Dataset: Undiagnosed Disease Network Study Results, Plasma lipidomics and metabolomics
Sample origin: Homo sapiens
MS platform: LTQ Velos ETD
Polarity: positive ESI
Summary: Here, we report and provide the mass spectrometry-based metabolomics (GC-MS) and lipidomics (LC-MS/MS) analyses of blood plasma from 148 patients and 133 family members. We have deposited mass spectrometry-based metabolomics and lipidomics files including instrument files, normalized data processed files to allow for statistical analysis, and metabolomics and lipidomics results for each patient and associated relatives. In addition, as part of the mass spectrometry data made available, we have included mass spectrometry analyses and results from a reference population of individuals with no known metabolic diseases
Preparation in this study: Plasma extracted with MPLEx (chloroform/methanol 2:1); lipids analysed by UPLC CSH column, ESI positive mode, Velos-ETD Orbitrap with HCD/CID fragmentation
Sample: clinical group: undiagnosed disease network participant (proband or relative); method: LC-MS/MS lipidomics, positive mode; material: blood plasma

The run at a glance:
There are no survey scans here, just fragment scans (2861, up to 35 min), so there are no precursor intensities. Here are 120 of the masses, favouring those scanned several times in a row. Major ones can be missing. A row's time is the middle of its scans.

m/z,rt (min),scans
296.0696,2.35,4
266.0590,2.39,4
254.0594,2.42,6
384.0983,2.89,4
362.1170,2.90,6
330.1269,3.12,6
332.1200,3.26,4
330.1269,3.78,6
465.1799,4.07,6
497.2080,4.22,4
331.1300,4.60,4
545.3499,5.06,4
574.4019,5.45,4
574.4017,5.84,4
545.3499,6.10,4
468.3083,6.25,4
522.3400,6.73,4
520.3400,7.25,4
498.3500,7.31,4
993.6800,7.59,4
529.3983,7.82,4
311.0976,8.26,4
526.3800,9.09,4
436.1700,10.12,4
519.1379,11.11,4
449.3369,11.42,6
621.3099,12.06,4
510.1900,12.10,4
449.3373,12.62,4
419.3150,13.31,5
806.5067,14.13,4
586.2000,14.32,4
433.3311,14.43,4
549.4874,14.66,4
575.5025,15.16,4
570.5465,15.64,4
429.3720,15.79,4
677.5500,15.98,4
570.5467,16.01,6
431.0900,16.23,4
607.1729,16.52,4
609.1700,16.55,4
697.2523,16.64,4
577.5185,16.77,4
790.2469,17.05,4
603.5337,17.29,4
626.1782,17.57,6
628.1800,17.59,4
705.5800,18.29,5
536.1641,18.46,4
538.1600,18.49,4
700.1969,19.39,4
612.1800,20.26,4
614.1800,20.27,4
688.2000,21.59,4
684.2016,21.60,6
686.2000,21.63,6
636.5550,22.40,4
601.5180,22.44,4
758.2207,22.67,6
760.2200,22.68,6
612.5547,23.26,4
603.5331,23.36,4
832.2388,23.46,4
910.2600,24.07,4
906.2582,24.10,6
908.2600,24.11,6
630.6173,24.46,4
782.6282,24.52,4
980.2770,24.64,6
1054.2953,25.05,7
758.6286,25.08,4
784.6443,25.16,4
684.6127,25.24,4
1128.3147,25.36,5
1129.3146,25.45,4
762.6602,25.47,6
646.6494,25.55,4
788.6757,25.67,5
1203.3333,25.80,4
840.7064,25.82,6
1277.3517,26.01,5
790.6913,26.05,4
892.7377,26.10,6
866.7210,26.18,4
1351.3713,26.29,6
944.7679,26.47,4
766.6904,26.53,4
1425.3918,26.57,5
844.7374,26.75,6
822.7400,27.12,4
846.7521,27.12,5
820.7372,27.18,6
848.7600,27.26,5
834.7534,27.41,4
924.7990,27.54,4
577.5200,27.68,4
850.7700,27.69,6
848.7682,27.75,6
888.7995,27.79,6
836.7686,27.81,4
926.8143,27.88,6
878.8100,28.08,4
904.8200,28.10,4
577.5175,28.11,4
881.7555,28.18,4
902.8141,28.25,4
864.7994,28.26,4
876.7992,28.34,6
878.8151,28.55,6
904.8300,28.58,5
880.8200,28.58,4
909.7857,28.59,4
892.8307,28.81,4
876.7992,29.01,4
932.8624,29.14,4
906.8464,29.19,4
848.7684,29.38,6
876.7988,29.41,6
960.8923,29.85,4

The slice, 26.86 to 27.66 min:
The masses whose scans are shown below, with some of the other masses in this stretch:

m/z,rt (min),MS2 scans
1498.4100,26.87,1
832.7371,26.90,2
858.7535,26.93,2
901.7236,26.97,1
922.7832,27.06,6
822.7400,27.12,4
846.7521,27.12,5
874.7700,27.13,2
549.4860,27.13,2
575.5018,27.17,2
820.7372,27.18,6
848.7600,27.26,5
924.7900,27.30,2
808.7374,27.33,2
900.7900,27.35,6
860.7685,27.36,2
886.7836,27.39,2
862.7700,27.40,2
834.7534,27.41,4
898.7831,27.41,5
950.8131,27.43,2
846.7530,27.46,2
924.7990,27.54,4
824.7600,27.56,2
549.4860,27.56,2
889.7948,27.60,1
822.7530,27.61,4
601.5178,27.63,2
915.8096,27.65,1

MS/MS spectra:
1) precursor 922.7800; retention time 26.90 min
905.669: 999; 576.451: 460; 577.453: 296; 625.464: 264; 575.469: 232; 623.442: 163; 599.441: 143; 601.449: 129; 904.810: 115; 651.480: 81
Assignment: Composition C59H104NO6+; not identified further. A better scan would help confirm this. Some main peaks are unassigned, so the spectrum may be mixed.

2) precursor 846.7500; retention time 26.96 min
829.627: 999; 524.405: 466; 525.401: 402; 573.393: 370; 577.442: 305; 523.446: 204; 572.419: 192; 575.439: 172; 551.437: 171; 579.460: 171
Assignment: Best ion formula, uncertain: C53H100NO6+. A better scan would help confirm this. Some main peaks are unassigned, so the spectrum may be mixed.

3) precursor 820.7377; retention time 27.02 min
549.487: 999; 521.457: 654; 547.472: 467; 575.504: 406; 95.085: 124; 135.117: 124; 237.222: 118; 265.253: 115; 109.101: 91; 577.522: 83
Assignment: [M+NH4]+ of TG 48:2, C51H94O6 (rule-based lipid annotation).
Fragment ions:
577.522 C37H69O4+
575.504 C37H67O4+
549.487 C35H65O4+
547.472 C35H63O4+
521.457 C33H61O4+
265.253 C18H33O+
237.222 C16H29O+
135.117 C10H15+
109.101 C8H13+
95.085 C7H11+

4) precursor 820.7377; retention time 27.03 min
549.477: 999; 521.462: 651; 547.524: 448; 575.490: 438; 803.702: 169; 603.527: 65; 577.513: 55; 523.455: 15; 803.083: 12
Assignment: Composition C51H98NO6+; not identified further. Estimated probability 0.97.
Fragment ions:
575.490 C36H65NO4+•
549.477 C34H63NO4+•

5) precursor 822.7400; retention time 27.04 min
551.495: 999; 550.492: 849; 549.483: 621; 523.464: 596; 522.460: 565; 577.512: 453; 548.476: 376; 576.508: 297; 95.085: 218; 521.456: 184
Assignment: Best ion formula, uncertain: C51H98NO6+. What was isolated is the M+2 isotope of that ion.

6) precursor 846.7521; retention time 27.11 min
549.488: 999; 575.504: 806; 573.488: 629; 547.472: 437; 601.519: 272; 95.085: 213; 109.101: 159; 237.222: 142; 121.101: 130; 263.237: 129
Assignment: [M+NH4]+ of TG 50:3, C53H96O6 (rule-based lipid annotation).
Fragment ions:
601.519 C39H69O4+
575.504 C37H67O4+
573.488 C37H65O4+
549.488 C35H65O4+
547.472 C35H63O4+
263.237 C18H31O+
237.222 C16H29O+
121.101 C9H13+
109.101 C8H13+
95.085 C7H11+

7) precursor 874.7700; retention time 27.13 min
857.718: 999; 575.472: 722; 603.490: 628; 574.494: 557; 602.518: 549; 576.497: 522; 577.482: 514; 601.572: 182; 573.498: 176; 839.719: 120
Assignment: Best ion formula, uncertain: C55H102NO6+. What was isolated is the M+2 isotope of that ion.

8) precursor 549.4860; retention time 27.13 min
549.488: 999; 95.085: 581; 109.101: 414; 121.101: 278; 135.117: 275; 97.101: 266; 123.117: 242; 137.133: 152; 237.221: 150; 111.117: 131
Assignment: Composition C35H65O4+; not identified further. Estimated probability 0.99.
Fragment ions:
549.488 precursor
237.221 C16H29O+
137.133 C10H17+
135.117 C10H15+
123.117 C9H15+
121.101 C9H13+
111.117 C8H15+
109.101 C8H13+
97.101 C7H13+
95.085 C7H11+

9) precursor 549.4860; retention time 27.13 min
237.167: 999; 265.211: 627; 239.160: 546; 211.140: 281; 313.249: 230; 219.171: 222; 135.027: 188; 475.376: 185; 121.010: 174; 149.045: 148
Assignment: Composition C35H65O4+; not identified further. A better scan would help confirm this. Some main peaks are unassigned, so the spectrum may be mixed.

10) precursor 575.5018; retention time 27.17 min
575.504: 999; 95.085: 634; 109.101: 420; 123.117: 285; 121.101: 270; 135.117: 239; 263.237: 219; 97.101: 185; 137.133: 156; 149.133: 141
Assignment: Composition C37H67O4+; not identified further. Estimated probability 0.99.
Fragment ions:
575.504 precursor
263.237 C18H31O+
149.133 C11H17+
137.133 C10H17+
135.117 C10H15+
123.117 C9H15+
121.101 C9H13+
109.101 C8H13+
97.101 C7H13+
95.085 C7H11+

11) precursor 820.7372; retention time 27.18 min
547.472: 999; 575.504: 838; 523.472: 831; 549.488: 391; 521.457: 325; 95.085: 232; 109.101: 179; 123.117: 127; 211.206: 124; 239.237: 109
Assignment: [M+NH4]+ of TG 48:2, C51H94O6 (rule-based lipid annotation). Sum composition; the individual chains are not resolved.
Fragment ions:
575.504 C37H67O4+
549.488 C35H65O4+
547.472 C35H63O4+
523.472 C33H63O4+
521.457 C33H61O4+
239.237 C16H31O+
211.206 C14H27O+
123.117 C9H15+
109.101 C8H13+
95.085 C7H11+

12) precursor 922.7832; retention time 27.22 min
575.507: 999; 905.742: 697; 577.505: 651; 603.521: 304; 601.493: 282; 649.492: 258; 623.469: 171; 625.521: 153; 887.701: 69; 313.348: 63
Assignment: Composition C59H104NO6+; not identified further. Estimated probability 0.96.
Fragment ions:
625.521 C41H69O4+
623.469 C40H63O5+
603.521 C38H69NO4+•
577.505 C36H67NO4+•
575.507 C40H65NO+•
313.348 C21H45O+

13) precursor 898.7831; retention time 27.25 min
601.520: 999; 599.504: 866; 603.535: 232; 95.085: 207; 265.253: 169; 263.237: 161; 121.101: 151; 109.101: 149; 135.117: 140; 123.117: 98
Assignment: [M+NH4]+ of TG 54:5, C57H100O6 (rule-based lipid annotation). Sum composition; the individual chains are not resolved.
Fragment ions:
603.535 C39H71O4+
601.520 C39H69O4+
599.504 C39H67O4+
265.253 C18H33O+
263.237 C18H31O+
135.117 C10H15+
123.117 C9H15+
121.101 C9H13+
109.101 C8H13+
95.085 C7H11+

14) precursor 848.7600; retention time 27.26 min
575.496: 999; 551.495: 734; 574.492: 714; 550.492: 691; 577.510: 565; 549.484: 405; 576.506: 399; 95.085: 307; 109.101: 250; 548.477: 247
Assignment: Composition C53H100NO6+; not identified further. What was isolated is the M+2 isotope of that ion.

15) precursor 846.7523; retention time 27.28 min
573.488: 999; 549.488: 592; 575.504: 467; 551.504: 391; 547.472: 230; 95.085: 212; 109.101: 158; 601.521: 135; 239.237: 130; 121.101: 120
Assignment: triacylglycerol; TG 50:3; C53H96O6; [M+NH4]+. Only the total of carbons and double bonds is known.
Fragment ions:
601.521 C39H69O4+
575.504 C37H67O4+
573.488 C37H65O4+
551.504 C35H67O4+
549.488 C35H65O4+
547.472 C35H63O4+
239.237 C16H31O+
121.101 C9H13+
109.101 C8H13+
95.085 C7H11+

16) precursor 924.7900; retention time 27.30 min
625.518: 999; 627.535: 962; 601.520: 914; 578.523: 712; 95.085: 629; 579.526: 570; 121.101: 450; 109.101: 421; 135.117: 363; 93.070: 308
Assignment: Best ion formula, uncertain: C59H104NO6+.

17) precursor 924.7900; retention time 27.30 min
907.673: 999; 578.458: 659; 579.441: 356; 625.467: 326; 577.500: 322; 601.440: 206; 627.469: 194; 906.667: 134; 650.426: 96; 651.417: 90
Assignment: Best ion formula, uncertain: C59H104NO6+. What was isolated is the M+2 isotope of that ion. Estimated probability 0.84.

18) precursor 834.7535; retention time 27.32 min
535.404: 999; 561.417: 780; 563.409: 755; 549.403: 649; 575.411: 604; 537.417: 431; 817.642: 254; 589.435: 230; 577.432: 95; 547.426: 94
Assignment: Composition C52H100NO6+; not identified further. A better scan would help confirm this. Some main peaks are unassigned, so the spectrum may be mixed.

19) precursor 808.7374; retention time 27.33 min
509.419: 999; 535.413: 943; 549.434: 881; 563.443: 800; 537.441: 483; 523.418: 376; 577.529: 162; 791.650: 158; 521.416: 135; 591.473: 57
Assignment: Best ion formula, uncertain: C50H98NO6+. Some main peaks are unassigned, so the spectrum may be mixed.

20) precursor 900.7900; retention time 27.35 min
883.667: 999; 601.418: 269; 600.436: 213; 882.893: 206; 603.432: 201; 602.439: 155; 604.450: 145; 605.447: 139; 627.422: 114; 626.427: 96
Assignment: Best ion formula, uncertain: C57H104NO6+. What was isolated is the M+2 isotope of that ion.

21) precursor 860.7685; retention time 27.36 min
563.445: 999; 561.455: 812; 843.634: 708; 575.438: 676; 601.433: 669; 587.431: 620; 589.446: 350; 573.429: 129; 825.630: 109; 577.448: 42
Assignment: Composition C54H102NO6+; not identified further. A better scan would help confirm this. Some main peaks are unassigned, so the spectrum may be mixed.

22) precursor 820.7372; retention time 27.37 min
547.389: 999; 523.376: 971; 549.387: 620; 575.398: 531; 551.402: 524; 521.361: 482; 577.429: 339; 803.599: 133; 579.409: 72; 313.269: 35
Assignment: Composition C51H98NO6+; not identified further. A better scan would help confirm this. Some main peaks are unassigned, so the spectrum may be mixed.

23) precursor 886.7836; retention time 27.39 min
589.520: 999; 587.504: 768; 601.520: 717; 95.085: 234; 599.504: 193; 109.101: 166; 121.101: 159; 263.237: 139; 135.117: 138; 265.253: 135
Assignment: Lipid: TG 53:4 (C56H100O6, [M+NH4]+). Only the total of carbons and double bonds is known.
Fragment ions:
601.520 C39H69O4+
599.504 C39H67O4+
589.520 C38H69O4+
587.504 C38H67O4+
265.253 C18H33O+
263.237 C18H31O+
135.117 C10H15+
121.101 C9H13+
109.101 C8H13+
95.085 C7H11+

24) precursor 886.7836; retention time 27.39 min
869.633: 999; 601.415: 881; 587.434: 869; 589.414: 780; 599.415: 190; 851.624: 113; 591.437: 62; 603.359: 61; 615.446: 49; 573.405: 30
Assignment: Composition C56H104NO6+; not identified further. A better scan would help confirm this. Some main peaks are unassigned, so the spectrum may be mixed.

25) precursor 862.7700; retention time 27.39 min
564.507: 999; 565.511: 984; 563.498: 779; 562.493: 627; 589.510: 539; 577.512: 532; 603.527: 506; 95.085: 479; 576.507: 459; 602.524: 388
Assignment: By mass alone: 95.085 C7H11+. Formula: undetermined. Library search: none.

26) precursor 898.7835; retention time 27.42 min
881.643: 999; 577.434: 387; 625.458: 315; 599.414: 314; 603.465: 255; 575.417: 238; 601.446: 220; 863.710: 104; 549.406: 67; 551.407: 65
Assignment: Best ion formula, uncertain: C57H104NO6+. Some main peaks are unassigned, so the spectrum may be mixed.

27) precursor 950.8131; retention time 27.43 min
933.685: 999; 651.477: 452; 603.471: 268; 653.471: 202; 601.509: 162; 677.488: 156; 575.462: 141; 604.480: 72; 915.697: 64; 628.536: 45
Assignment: Best ion formula, uncertain: C61H108NO6+. Some main peaks are unassigned, so the spectrum may be mixed.

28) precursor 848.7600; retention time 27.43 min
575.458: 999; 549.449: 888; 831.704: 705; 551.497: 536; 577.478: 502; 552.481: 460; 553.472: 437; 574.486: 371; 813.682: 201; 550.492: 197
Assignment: Best ion formula, uncertain: C53H100NO6+. What was isolated is the M+2 isotope of that ion. Estimated probability 0.88.

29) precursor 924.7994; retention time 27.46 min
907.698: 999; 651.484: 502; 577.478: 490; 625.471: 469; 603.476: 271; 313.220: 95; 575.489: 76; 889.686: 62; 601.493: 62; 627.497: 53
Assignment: Composition C59H106NO6+; not identified further. A better scan would help confirm this. Some main peaks are unassigned, so the spectrum may be mixed.

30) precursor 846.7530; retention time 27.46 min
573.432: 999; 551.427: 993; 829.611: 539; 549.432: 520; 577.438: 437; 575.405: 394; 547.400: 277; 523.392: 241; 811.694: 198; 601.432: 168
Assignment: Best ion formula, uncertain: C53H100NO6+. Some main peaks are unassigned, so the spectrum may be mixed.

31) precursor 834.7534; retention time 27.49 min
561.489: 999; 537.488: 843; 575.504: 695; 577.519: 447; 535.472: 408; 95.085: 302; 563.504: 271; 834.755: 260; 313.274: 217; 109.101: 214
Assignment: [M+NH4]+ of TG 49:2, C52H96O6 (rule-based lipid annotation).
Fragment ions:
834.755 precursor
577.519 C37H69O4+
575.504 C37H67O4+
563.504 C36H67O4+
561.489 C36H65O4+
537.488 C34H65O4+
535.472 C34H63O4+
313.274 C19H37O3+
109.101 C8H13+
95.085 C7H11+

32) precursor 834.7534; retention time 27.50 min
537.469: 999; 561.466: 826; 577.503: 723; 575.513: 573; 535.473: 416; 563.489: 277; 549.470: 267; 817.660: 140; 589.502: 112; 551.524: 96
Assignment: Composition C52H100NO6+; not identified further.

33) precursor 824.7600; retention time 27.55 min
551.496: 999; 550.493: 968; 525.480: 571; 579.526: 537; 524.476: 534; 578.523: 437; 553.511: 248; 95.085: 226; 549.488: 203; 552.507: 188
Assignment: Composition C51H100NO6+; not identified further. What was isolated is the M+2 isotope of that ion.

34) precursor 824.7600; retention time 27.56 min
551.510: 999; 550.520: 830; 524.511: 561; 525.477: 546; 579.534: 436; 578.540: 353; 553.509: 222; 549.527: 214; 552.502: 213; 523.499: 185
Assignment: Best ion formula, uncertain: C51H100NO6+. What was isolated is the M+2 isotope of that ion.

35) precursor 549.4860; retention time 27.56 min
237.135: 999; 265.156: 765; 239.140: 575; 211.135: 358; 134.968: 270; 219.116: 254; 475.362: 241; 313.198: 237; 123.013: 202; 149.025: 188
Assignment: Composition C35H65O4+; not identified further. A better scan would help confirm this. Some main peaks are unassigned, so the spectrum may be mixed.

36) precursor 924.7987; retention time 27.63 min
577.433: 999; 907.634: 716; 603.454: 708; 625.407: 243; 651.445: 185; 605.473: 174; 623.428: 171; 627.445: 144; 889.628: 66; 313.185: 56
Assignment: Composition C59H106NO6+; not identified further. A better scan would help confirm this.

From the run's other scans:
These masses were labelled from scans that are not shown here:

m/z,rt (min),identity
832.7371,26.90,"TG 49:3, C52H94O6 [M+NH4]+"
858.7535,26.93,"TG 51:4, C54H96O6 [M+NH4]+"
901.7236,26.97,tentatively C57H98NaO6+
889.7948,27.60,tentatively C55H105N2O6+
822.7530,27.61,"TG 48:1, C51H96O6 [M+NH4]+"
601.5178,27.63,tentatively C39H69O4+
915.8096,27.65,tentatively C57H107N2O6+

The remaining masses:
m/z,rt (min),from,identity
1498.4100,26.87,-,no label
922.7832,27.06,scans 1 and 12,probably C59H104NO6+ (the spectrum may be mixed)
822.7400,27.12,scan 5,perhaps an isotope peak of C51H98NO6+
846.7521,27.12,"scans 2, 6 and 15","TG 50:3, C53H96O6 [M+NH4]+"
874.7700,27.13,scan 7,perhaps an isotope peak of C55H102NO6+
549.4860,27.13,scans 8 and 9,C35H65O4+
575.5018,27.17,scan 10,C37H67O4+
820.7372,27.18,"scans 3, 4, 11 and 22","TG 48:2, C51H94O6 [M+NH4]+"
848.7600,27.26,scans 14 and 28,perhaps an isotope peak of C53H100NO6+
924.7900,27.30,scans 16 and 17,perhaps an isotope peak of C59H104NO6+
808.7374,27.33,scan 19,tentatively C50H98NO6+ (the spectrum may be mixed)
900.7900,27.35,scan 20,perhaps an isotope peak of C57H104NO6+
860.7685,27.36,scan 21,probably C54H102NO6+ (the spectrum may be mixed)
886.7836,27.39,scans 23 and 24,"TG 53:4, C56H100O6 [M+NH4]+"
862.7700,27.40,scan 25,no label
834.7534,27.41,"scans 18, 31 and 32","TG 49:2, C52H96O6 [M+NH4]+"
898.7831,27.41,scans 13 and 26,"TG 54:5, C57H100O6 [M+NH4]+"
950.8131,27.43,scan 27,tentatively C61H108NO6+ (the spectrum may be mixed)
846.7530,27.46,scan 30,tentatively C53H100NO6+ (the spectrum may be mixed)
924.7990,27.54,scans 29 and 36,probably C59H106NO6+ (the spectrum may be mixed)
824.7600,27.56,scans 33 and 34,perhaps an isotope peak of C51H100NO6+
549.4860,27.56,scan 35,probably C35H65O4+ (the spectrum may be mixed)